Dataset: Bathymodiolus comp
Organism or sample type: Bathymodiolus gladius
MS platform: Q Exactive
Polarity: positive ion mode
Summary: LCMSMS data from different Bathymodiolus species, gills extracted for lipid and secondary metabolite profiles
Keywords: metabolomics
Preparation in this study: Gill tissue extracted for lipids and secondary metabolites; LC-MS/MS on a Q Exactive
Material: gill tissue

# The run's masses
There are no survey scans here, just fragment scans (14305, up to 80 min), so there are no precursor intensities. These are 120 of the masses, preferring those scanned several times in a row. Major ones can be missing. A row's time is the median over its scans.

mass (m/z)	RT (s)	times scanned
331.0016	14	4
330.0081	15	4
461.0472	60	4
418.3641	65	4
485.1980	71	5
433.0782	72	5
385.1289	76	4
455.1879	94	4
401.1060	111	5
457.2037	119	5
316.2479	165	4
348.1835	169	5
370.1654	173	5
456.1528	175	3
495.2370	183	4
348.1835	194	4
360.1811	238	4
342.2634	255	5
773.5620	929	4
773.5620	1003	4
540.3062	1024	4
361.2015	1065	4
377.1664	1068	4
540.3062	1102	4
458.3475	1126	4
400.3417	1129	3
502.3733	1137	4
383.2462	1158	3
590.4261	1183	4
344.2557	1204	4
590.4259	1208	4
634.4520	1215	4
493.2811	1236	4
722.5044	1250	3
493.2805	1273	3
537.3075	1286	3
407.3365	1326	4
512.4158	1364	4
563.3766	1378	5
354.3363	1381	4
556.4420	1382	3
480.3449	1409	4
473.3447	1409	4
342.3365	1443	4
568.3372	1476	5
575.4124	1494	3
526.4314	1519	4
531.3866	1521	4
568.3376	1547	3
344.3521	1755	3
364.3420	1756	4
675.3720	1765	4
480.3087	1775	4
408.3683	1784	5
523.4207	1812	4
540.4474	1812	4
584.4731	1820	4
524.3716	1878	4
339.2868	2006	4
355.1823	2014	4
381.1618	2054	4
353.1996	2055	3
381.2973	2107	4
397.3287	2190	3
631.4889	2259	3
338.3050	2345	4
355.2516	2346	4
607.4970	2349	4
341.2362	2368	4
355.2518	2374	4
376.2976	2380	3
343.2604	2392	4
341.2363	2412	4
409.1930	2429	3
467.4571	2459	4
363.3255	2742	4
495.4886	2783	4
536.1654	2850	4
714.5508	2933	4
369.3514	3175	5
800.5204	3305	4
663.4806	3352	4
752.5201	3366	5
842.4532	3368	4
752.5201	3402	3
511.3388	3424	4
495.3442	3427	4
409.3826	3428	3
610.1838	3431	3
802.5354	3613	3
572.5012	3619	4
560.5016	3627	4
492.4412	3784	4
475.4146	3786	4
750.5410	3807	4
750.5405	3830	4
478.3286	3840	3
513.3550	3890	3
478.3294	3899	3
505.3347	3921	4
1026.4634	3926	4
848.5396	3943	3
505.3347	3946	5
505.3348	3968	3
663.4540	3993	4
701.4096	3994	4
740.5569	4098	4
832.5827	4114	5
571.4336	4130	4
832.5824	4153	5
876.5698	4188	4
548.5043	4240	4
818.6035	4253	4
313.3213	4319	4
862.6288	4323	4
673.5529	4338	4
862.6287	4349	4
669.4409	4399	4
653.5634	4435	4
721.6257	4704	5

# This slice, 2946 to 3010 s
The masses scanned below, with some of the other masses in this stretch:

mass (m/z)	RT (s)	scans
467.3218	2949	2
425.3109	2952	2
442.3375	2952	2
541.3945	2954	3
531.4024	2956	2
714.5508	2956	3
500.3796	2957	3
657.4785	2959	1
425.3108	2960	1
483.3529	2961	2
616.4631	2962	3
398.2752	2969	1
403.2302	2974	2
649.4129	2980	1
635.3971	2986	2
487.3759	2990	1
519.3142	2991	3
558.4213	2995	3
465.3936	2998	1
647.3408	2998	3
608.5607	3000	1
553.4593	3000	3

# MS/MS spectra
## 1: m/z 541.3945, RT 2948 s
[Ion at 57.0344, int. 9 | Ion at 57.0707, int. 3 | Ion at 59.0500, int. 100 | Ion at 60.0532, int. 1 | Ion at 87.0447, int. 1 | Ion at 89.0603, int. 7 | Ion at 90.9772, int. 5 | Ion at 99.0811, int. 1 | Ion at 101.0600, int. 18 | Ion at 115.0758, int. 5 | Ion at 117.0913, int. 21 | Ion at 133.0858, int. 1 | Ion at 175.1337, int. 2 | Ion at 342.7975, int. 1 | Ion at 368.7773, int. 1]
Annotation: Level 2: PPG (9) | C27H56O10 | [M+H]+ | CC(O)COC(C)COC(C)COC(C)COC(C)COC(C)COC(C)COC(C)COC(C)CO Isomers are not excluded. Compound class: Organic oxygen compounds / Organooxygen compounds.
Assigned peaks: m/z 175.1337 C9H19O3+; m/z 117.0913 C6H13O2+; m/z 115.0758 C6H11O2+; m/z 99.0811 C6H11O+; m/z 59.0500 C3H7O+; m/z 57.0344 C3H5O+

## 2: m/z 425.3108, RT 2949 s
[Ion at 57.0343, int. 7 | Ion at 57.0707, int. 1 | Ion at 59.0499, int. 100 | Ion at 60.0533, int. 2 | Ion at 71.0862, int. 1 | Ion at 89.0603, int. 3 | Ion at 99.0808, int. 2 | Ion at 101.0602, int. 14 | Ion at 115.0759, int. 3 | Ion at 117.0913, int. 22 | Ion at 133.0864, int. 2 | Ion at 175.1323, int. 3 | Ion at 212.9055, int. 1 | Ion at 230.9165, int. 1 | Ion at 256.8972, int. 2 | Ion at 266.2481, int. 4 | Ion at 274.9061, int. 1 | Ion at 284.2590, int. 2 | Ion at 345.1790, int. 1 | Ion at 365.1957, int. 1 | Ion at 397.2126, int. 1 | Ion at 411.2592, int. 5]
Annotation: [M+H]+ of C21H44O8: PPG (7), CC(O)COC(C)COC(C)COC(C)COC(C)COC(C)COC(C)CO, or an isomer much like it. (p = 0.94). Likely class: Organooxygen compounds.
Assigned peaks: m/z 117.0913 C6H13O2+; m/z 101.0602 C5H9O2+; m/z 59.0499 C3H7O+; m/z 57.0343 C3H5O+
Structure candidates for C21H44O8 [M+H]+, most likely first: PPG (7), CC(O)COC(C)COC(C)COC(C)COC(C)COC(C)COC(C)CO: 0.49; something else: 0.51

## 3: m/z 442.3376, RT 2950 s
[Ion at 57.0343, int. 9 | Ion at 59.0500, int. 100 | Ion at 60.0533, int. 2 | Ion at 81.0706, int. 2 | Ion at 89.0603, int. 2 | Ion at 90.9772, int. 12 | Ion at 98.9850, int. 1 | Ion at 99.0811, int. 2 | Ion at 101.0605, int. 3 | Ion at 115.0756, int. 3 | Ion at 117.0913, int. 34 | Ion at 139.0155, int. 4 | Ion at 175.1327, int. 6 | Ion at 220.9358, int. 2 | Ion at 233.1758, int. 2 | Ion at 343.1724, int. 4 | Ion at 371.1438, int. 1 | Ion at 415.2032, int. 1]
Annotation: [M+NH4]+ of C21H44O8: PPG (7), CC(O)COC(C)COC(C)COC(C)COC(C)COC(C)COC(C)CO, or an isomer much like it. (p = 0.93). Likely class: Organooxygen compounds.
Assigned peaks: m/z 175.1327 C9H19O3+; m/z 117.0913 C6H13O2+; m/z 59.0500 C3H7O+; m/z 57.0343 C3H5O+
Structure candidates for C21H44O8 [M+NH4]+, most likely first: PPG (7), CC(O)COC(C)COC(C)COC(C)COC(C)COC(C)COC(C)CO: 0.34; CC(O)COCC(C)OCC(C)OCC(C)OCC(C)OCC(C)OCC(C)O: 0.06; something else: 0.60

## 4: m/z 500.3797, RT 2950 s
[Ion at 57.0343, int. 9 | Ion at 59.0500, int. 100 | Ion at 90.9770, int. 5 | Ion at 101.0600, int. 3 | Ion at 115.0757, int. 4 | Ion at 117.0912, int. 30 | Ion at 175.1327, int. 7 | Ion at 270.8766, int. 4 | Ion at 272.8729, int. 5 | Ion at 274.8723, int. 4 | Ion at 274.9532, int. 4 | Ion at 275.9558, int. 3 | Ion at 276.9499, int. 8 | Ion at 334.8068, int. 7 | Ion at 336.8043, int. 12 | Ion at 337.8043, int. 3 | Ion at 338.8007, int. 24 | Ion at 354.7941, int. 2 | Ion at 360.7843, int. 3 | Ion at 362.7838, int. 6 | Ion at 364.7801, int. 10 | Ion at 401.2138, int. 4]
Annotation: [M+NH4]+ of C24H50O9: PPG (8), CC(O)COC(C)COC(C)COC(C)COC(C)COC(C)COC(C)COC(C)CO, or an isomer much like it. (p = 0.97).
Assigned peaks: m/z 175.1327 C9H19O3+; m/z 117.0912 C6H13O2+; m/z 115.0757 C6H11O2+; m/z 59.0500 C3H7O+; m/z 57.0343 C3H5O+
Structure candidates for C24H50O9 [M+NH4]+, most likely first: PPG (8), CC(O)COC(C)COC(C)COC(C)COC(C)COC(C)COC(C)COC(C)CO: 0.36; CC(O)COC(C)COC(C)COC(C)COCC(C)OCC(C)OCC(C)OCC(C)O: 0.10; something else: 0.54

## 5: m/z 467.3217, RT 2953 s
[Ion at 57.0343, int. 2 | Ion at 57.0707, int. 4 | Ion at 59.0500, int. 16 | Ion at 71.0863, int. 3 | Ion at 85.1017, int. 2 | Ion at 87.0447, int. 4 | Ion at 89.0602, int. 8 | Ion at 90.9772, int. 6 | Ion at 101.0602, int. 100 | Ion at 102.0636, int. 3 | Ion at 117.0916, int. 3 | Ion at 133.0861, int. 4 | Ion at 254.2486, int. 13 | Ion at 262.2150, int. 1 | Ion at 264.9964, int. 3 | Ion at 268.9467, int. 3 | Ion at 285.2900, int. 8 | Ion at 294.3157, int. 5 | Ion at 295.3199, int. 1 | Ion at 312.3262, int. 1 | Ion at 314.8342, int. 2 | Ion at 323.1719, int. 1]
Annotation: C23H47O9+; most likely C23H46O9 as [M+H]+. No structure assigned. (p = 0.83).
Assigned peaks: m/z 133.0861 C6H13O3+; m/z 101.0602 C5H9O2+; m/z 89.0602 C4H9O2+; m/z 59.0500 C3H7O+
Structure candidates for C23H46O9 [M+H]+, most likely first: CC(=O)OC(C)COC(C)COC(C)COC(C)COC(C)COC(C)COC(C)CO (in silico): 0.07; CC(=O)OCC(C)OCC(C)OCC(C)OCC(C)OCC(C)OCC(C)OCC(C)O (in silico): 0.03; something else: 0.90

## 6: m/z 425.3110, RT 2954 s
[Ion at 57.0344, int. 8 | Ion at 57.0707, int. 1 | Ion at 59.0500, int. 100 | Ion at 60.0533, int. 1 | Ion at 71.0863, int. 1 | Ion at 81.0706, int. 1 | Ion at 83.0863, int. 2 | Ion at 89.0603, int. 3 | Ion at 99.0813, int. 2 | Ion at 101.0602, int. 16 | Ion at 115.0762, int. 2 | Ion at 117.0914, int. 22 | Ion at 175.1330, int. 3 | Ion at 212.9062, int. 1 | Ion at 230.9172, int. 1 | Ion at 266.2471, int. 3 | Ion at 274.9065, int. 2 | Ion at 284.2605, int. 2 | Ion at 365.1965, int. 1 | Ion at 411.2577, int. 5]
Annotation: Neutral formula C21H44O8 ([M+H]+); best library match PPG (7), SMILES O(CC(C)OCC(C)O)C(C)COC(C)COC(C)COC(C)COC(C)CO. A positional isomer or stereoisomer could give the same spectrum.
Assigned peaks: m/z 175.1330 C9H19O3+; m/z 117.0914 C6H13O2+; m/z 115.0762 C6H11O2+; m/z 99.0813 C6H11O+; m/z 89.0603 C4H9O2+; m/z 59.0500 C3H7O+; m/z 57.0344 C3H5O+

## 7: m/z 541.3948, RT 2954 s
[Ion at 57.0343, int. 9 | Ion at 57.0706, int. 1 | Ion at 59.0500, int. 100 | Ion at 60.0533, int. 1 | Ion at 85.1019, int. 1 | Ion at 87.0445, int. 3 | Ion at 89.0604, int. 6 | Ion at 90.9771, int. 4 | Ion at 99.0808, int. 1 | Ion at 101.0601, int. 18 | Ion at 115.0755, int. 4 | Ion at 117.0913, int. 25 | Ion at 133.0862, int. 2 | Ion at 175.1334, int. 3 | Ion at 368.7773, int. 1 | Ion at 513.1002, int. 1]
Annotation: [M+H]+, C27H56O10, C(C)(COC(C)COC(C)COC(C)COC(C)CO)OCC(C)OCC(C)OCC(C)OCC(C)O, PPG (9) [level 2].
Assigned peaks: m/z 175.1334 C9H19O3+; m/z 117.0913 C6H13O2+; m/z 115.0755 C6H11O2+; m/z 99.0808 C6H11O+; m/z 59.0500 C3H7O+; m/z 57.0343 C3H5O+

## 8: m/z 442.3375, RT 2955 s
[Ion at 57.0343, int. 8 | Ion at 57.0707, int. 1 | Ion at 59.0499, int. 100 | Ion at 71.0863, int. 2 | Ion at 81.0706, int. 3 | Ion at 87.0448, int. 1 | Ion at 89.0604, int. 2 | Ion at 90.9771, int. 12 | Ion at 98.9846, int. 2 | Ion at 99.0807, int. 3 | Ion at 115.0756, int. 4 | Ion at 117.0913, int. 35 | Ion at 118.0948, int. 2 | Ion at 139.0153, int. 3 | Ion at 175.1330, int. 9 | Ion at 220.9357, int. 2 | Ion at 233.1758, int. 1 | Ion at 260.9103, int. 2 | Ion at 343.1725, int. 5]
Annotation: [M+NH4]+ of C21H44O8: PPG (7), CC(O)COC(C)COC(C)COC(C)COC(C)COC(C)COC(C)CO, or an isomer much like it. (p = 0.93). Likely class: Organooxygen compounds.
Assigned peaks: m/z 175.1330 C9H19O3+; m/z 117.0913 C6H13O2+; m/z 115.0756 C6H11O2+; m/z 59.0499 C3H7O+; m/z 57.0343 C3H5O+
Structure candidates for C21H44O8 [M+NH4]+, most likely first: PPG (7), CC(O)COC(C)COC(C)COC(C)COC(C)COC(C)COC(C)CO: 0.34; CC(O)COCC(C)OCC(C)OCC(C)OCC(C)OCC(C)OCC(C)O: 0.06; something else: 0.60

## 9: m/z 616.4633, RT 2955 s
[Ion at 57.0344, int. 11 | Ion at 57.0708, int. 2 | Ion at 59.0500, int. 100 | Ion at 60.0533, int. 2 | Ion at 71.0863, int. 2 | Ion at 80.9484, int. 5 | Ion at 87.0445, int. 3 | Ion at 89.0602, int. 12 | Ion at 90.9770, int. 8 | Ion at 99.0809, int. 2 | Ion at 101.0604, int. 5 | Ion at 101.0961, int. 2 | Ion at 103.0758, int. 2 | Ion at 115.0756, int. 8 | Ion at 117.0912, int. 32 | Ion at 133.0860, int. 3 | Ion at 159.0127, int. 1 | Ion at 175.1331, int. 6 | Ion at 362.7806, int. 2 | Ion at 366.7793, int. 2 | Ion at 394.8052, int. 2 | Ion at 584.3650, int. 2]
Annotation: [M+NH4]+ of C30H62O11: PPG (10), CC(O)COC(C)COC(C)COC(C)COC(C)COC(C)COC(C)COC(C)COC(C)COC(C)CO, or an isomer much like it. (p = 0.95). Likely class: Organooxygen compounds.
Assigned peaks: m/z 175.1331 C9H19O3+; m/z 117.0912 C6H13O2+; m/z 115.0756 C6H11O2+; m/z 101.0604 C5H9O2+; m/z 89.0602 C4H9O2+; m/z 59.0500 C3H7O+; m/z 57.0344 C3H5O+
Structure candidates for C30H62O11 [M+NH4]+, most likely first: PPG (10), CC(O)COC(C)COC(C)COC(C)COC(C)COC(C)COC(C)COC(C)COC(C)COC(C)CO: 0.39; CC(O)COC(C)COC(C)COC(C)COC(C)COCC(C)OCC(C)OCC(C)OCC(C)OCC(C)O: 0.06; something else: 0.55

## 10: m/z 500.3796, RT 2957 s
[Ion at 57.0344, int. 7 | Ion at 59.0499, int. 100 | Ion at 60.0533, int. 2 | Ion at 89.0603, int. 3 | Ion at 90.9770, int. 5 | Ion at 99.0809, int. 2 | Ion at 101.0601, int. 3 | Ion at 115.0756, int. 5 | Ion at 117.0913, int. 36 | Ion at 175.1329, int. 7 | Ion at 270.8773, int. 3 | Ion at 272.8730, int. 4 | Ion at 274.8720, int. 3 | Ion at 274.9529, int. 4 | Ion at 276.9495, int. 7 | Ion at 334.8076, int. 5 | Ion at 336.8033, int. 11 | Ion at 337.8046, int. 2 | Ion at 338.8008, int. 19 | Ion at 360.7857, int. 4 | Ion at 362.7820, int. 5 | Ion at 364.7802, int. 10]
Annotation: [M+NH4]+ of C24H50O9: PPG (8), CC(O)COC(C)COC(C)COC(C)COC(C)COC(C)COC(C)COC(C)CO, or an isomer much like it. (p = 0.97). Likely class: Organooxygen compounds.
Assigned peaks: m/z 175.1329 C9H19O3+; m/z 117.0913 C6H13O2+; m/z 115.0756 C6H11O2+; m/z 59.0499 C3H7O+; m/z 57.0344 C3H5O+
Structure candidates for C24H50O9 [M+NH4]+, most likely first: PPG (8), CC(O)COC(C)COC(C)COC(C)COC(C)COC(C)COC(C)COC(C)CO: 0.36; CC(O)COC(C)COC(C)COC(C)COCC(C)OCC(C)OCC(C)OCC(C)O: 0.10; something else: 0.54

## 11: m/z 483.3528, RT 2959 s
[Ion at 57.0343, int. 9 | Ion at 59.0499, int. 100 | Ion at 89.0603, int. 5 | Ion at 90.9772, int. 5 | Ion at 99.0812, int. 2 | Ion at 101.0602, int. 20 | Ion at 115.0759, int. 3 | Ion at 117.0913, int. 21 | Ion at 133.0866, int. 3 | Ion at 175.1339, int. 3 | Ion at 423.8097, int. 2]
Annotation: PPG (8), C24H50O9, [M+H]+, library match (level 2). SMILES CC(O)COC(C)COC(C)COC(C)COC(C)COC(C)COC(C)COC(C)CO. (Organic oxygen compounds / Organooxygen compounds).
Assigned peaks: m/z 175.1339 C9H19O3+; m/z 117.0913 C6H13O2+; m/z 115.0759 C6H11O2+; m/z 99.0812 C6H11O+; m/z 59.0499 C3H7O+; m/z 57.0343 C3H5O+

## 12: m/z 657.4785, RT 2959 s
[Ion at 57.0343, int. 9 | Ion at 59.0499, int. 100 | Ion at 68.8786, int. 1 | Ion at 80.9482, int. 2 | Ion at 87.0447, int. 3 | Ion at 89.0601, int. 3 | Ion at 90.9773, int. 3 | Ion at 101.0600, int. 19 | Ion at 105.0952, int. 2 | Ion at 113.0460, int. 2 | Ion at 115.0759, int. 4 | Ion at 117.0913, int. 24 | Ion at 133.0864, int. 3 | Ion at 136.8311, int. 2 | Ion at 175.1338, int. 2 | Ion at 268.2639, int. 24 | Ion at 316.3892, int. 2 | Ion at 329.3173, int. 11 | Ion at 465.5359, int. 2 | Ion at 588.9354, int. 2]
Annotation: PPG (11), CC(O)COC(C)COC(C)COC(C)COC(C)COC(C)COC(C)COC(C)COC(C)COC(C)COC(C)CO; C33H68O12, [M+H]+. No standard was run. (p = 0.91). Likely class: Organooxygen compounds.
Assigned peaks: m/z 117.0913 C6H13O2+; m/z 101.0600 C5H9O2+; m/z 59.0499 C3H7O+; m/z 57.0343 C3H5O+
Structure candidates for C33H68O12 [M+H]+, most likely first: PPG (11), CC(O)COC(C)COC(C)COC(C)COC(C)COC(C)COC(C)COC(C)COC(C)COC(C)COC(C)CO: 0.91; something else: 0.09

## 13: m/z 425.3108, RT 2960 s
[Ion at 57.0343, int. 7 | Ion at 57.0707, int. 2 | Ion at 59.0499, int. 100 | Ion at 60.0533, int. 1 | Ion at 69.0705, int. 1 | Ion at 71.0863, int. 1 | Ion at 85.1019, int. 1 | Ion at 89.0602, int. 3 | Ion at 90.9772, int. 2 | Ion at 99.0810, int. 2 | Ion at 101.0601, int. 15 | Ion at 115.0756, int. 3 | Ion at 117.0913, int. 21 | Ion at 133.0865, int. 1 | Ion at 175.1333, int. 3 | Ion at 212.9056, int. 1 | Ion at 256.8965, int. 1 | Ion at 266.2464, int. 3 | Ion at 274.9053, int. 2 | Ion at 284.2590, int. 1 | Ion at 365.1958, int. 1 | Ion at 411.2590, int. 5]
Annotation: [M+H]+ of C21H44O8: PPG (7), CC(O)COC(C)COC(C)COC(C)COC(C)COC(C)COC(C)CO, or an isomer much like it. (p = 0.95). Likely class: Organooxygen compounds.
Assigned peaks: m/z 117.0913 C6H13O2+; m/z 101.0601 C5H9O2+; m/z 59.0499 C3H7O+; m/z 57.0343 C3H5O+
Structure candidates for C21H44O8 [M+H]+, most likely first: PPG (7), CC(O)COC(C)COC(C)COC(C)COC(C)COC(C)COC(C)CO: 0.49; something else: 0.51

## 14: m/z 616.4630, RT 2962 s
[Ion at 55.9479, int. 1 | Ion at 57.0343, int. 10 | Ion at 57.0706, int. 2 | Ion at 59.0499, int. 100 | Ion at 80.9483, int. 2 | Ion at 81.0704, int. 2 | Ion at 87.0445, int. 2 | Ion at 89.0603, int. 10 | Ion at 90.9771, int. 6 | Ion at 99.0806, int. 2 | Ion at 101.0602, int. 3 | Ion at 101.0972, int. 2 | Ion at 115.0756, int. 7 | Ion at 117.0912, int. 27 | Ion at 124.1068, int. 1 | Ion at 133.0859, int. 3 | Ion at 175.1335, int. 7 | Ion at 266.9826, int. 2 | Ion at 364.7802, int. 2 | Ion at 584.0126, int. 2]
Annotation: [M+NH4]+ of C30H62O11: PPG (10), CC(O)COC(C)COC(C)COC(C)COC(C)COC(C)COC(C)COC(C)COC(C)COC(C)CO, or an isomer much like it. (p = 0.97). Likely class: Organooxygen compounds.
Assigned peaks: m/z 175.1335 C9H19O3+; m/z 117.0912 C6H13O2+; m/z 115.0756 C6H11O2+; m/z 89.0603 C4H9O2+; m/z 59.0499 C3H7O+; m/z 57.0343 C3H5O+
Structure candidates for C30H62O11 [M+NH4]+, most likely first: PPG (10), CC(O)COC(C)COC(C)COC(C)COC(C)COC(C)COC(C)COC(C)COC(C)COC(C)CO: 0.40; CC(O)COC(C)COC(C)COC(C)COC(C)COCC(C)OCC(C)OCC(C)OCC(C)OCC(C)O: 0.06; something else: 0.54

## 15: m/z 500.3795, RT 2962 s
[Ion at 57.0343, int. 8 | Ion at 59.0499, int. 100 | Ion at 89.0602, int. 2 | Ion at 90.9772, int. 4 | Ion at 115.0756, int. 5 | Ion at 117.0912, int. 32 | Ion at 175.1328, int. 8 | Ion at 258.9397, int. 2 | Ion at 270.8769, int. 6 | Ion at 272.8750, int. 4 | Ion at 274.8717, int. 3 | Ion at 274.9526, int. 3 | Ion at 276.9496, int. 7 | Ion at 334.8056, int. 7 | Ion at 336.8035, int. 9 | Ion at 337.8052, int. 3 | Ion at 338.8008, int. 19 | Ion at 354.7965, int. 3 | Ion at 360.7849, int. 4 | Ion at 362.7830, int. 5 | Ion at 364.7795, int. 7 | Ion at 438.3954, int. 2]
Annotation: [M+NH4]+ of C24H50O9: PPG (8), CC(O)COC(C)COC(C)COC(C)COC(C)COC(C)COC(C)COC(C)CO, or an isomer much like it. (p = 0.97).
Assigned peaks: m/z 175.1328 C9H19O3+; m/z 117.0912 C6H13O2+; m/z 115.0756 C6H11O2+; m/z 59.0499 C3H7O+; m/z 57.0343 C3H5O+
Structure candidates for C24H50O9 [M+NH4]+, most likely first: PPG (8), CC(O)COC(C)COC(C)COC(C)COC(C)COC(C)COC(C)COC(C)CO: 0.36; CC(O)COC(C)COC(C)COC(C)COCC(C)OCC(C)OCC(C)OCC(C)O: 0.10; something else: 0.54

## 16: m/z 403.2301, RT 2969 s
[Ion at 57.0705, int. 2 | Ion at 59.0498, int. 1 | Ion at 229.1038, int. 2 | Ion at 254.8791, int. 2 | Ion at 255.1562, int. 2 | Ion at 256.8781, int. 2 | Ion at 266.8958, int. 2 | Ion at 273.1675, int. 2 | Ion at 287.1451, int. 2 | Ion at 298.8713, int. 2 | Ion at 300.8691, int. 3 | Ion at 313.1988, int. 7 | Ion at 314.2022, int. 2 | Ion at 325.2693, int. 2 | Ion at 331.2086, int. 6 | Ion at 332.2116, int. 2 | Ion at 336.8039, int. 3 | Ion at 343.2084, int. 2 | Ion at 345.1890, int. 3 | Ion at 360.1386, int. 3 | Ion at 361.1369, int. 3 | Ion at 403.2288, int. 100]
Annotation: Fragments with one fitting formula: 59.0498 C3H7O+, 57.0705 C4H9+.

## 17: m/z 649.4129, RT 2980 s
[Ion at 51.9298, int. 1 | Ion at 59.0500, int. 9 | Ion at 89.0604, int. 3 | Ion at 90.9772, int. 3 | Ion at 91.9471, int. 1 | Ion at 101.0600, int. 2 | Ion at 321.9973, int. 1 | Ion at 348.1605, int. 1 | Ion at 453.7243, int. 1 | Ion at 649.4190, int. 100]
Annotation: Fragments with one fitting formula: 101.0600 C5H9O2+, 89.0604 C4H9O2+. Often a marker: 89.0604 (polyethylene glycol unit); isomers are possible.

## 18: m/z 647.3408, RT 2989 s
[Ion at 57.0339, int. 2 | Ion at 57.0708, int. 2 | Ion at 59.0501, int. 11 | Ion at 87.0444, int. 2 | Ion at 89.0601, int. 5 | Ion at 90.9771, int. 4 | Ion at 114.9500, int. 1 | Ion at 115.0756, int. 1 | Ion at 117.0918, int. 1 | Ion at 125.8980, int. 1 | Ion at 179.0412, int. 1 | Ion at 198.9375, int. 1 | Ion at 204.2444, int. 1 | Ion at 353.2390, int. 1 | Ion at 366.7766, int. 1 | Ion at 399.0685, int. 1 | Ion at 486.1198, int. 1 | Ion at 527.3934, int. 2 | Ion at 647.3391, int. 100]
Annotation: Fragments with one fitting formula: 117.0918 C6H13O2+, 115.0756 C6H11O2+, 89.0601 C4H9O2+, 87.0444 C4H7O2+, 57.0339 C3H5O+. Often a marker: 89.0601 (polyethylene glycol unit); isomers are possible.

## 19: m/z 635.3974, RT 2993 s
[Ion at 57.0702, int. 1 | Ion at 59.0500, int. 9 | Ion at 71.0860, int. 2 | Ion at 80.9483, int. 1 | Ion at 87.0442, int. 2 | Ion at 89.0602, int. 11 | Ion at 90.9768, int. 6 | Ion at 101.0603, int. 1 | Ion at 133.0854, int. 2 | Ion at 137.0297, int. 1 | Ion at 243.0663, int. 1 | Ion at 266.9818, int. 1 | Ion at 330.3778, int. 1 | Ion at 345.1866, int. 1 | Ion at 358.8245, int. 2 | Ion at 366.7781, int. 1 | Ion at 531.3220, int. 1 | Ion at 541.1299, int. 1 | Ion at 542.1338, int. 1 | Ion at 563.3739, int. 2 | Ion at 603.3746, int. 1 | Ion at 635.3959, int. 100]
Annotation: Precursor loses CH4O to 603.3746. Fragments with one fitting formula: 101.0603 C5H9O2+, 89.0602 C4H9O2+, 87.0442 C4H7O2+, 71.0860 C5H11+, 57.0702 C4H9+. Often a marker: 89.0602 (polyethylene glycol unit); isomers are possible.

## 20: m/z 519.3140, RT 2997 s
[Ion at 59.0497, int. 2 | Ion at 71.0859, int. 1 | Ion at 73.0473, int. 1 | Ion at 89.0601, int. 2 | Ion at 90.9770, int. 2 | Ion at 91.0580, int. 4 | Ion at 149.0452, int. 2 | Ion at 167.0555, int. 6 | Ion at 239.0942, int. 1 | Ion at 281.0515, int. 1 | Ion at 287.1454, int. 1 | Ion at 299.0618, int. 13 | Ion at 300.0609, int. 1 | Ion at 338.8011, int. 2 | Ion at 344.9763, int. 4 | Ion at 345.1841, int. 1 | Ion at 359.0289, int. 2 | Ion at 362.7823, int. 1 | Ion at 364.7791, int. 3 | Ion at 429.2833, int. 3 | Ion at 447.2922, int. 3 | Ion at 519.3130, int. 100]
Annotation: Fragments with one fitting formula: 149.0452 C5H9O5+, 89.0601 C4H9O2+, 71.0859 C5H11+, 59.0497 C3H7O+. Often a marker: 89.0601 (polyethylene glycol unit); isomers are possible.

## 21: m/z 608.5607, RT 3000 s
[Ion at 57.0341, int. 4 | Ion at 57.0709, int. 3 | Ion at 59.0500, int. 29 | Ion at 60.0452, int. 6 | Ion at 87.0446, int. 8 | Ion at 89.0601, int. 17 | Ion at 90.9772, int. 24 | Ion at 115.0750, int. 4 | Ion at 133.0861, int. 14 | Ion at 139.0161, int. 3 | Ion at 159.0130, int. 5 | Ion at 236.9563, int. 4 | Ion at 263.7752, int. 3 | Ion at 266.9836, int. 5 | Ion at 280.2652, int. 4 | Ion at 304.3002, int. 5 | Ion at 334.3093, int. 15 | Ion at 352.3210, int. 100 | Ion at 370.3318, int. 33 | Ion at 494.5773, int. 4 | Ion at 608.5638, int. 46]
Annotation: Ion formula probably C38H74NO4+.

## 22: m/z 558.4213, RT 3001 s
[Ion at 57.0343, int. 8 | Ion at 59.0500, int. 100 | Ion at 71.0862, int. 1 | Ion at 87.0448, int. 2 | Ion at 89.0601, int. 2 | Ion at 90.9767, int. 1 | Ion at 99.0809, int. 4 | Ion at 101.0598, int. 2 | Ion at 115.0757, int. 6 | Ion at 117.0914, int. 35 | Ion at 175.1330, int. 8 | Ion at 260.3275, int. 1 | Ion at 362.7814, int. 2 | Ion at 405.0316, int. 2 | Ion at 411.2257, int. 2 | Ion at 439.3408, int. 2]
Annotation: [M+NH4]+ of C27H56O10; best candidate, uncertain: PPG (9), CC(O)COC(C)COC(C)COC(C)COC(C)COC(C)COC(C)COC(C)COC(C)CO. (p = 0.58). Likely class: Organooxygen compounds.
Assigned peaks: m/z 175.1330 C9H19O3+; m/z 117.0914 C6H13O2+; m/z 115.0757 C6H11O2+; m/z 99.0809 C6H11O+; m/z 59.0500 C3H7O+; m/z 57.0343 C3H5O+
Structure candidates for C27H56O10 [M+NH4]+, most likely first: PPG (9), CC(O)COC(C)COC(C)COC(C)COC(C)COC(C)COC(C)COC(C)COC(C)CO: 0.58; something else: 0.42

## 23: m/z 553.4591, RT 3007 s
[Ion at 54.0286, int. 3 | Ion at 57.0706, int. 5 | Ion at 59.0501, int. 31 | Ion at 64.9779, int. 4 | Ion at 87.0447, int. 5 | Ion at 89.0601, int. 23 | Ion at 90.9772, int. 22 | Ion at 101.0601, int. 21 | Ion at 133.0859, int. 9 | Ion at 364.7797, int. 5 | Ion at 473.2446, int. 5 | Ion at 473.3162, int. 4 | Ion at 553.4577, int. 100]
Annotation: Fragments with one fitting formula: 133.0859 C6H13O3+, 101.0601 C5H9O2+, 89.0601 C4H9O2+, 87.0447 C4H7O2+. Often a marker: 133.0859 (polyethylene glycol unit), 89.0601 (polyethylene glycol unit); isomers are possible.

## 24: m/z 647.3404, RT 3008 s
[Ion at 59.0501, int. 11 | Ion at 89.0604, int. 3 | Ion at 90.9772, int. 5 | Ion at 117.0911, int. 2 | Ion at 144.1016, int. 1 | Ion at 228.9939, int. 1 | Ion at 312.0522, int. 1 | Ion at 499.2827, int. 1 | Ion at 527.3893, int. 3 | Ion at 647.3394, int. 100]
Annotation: Fragments with one fitting formula: 117.0911 C6H13O2+, 89.0604 C4H9O2+. Often a marker: 89.0604 (polyethylene glycol unit); isomers are possible.

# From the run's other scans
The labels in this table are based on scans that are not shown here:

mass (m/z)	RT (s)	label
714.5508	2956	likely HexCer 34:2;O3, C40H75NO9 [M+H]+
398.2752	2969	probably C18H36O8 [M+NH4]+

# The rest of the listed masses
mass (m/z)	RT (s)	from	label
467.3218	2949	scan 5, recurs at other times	probably C23H46O9 [M+H]+ (perhaps background, or a peak's tail)
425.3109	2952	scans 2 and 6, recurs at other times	PPG (7) or an isomer, C21H44O8 [M+H]+, usually a lab contaminant (perhaps background, or a peak's tail)
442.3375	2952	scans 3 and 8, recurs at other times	PPG (7) or an isomer, C21H44O8 [M+NH4]+, usually a lab contaminant (perhaps background, or a peak's tail)
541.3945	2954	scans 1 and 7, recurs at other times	putatively PPG (9), C27H56O10 [M+H]+, usually a lab contaminant (perhaps background, or a peak's tail)
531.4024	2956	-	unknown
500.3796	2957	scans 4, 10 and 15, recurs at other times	PPG (8) or an isomer, C24H50O9 [M+NH4]+, usually a lab contaminant (perhaps background, or a peak's tail)
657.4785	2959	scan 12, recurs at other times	PPG (11), C33H68O12 [M+H]+, usually a lab contaminant (perhaps background, or a peak's tail)
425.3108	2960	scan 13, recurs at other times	PPG (7) or an isomer, C21H44O8 [M+H]+, usually a lab contaminant (perhaps background, or a peak's tail)
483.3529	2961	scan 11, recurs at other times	putatively PPG (8), C24H50O9 [M+H]+, usually a lab contaminant (perhaps background, or a peak's tail)
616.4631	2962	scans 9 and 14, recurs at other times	PPG (10) or an isomer, C30H62O11 [M+NH4]+, usually a lab contaminant (perhaps background, or a peak's tail)
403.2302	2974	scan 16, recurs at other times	unknown (perhaps background, or a peak's tail)
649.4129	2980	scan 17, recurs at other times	unknown (perhaps background, or a peak's tail)
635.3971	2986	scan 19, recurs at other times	unknown (perhaps background, or a peak's tail)
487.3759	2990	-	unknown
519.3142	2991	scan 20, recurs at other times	unknown (perhaps background, or a peak's tail)
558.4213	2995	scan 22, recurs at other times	tentatively PPG (9), C27H56O10 [M+NH4]+, usually a lab contaminant (perhaps background, or a peak's tail)
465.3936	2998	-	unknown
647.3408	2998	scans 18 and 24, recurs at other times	unknown (perhaps background, or a peak's tail)
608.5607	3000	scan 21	tentatively C38H74NO4+
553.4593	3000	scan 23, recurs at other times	unknown (perhaps background, or a peak's tail)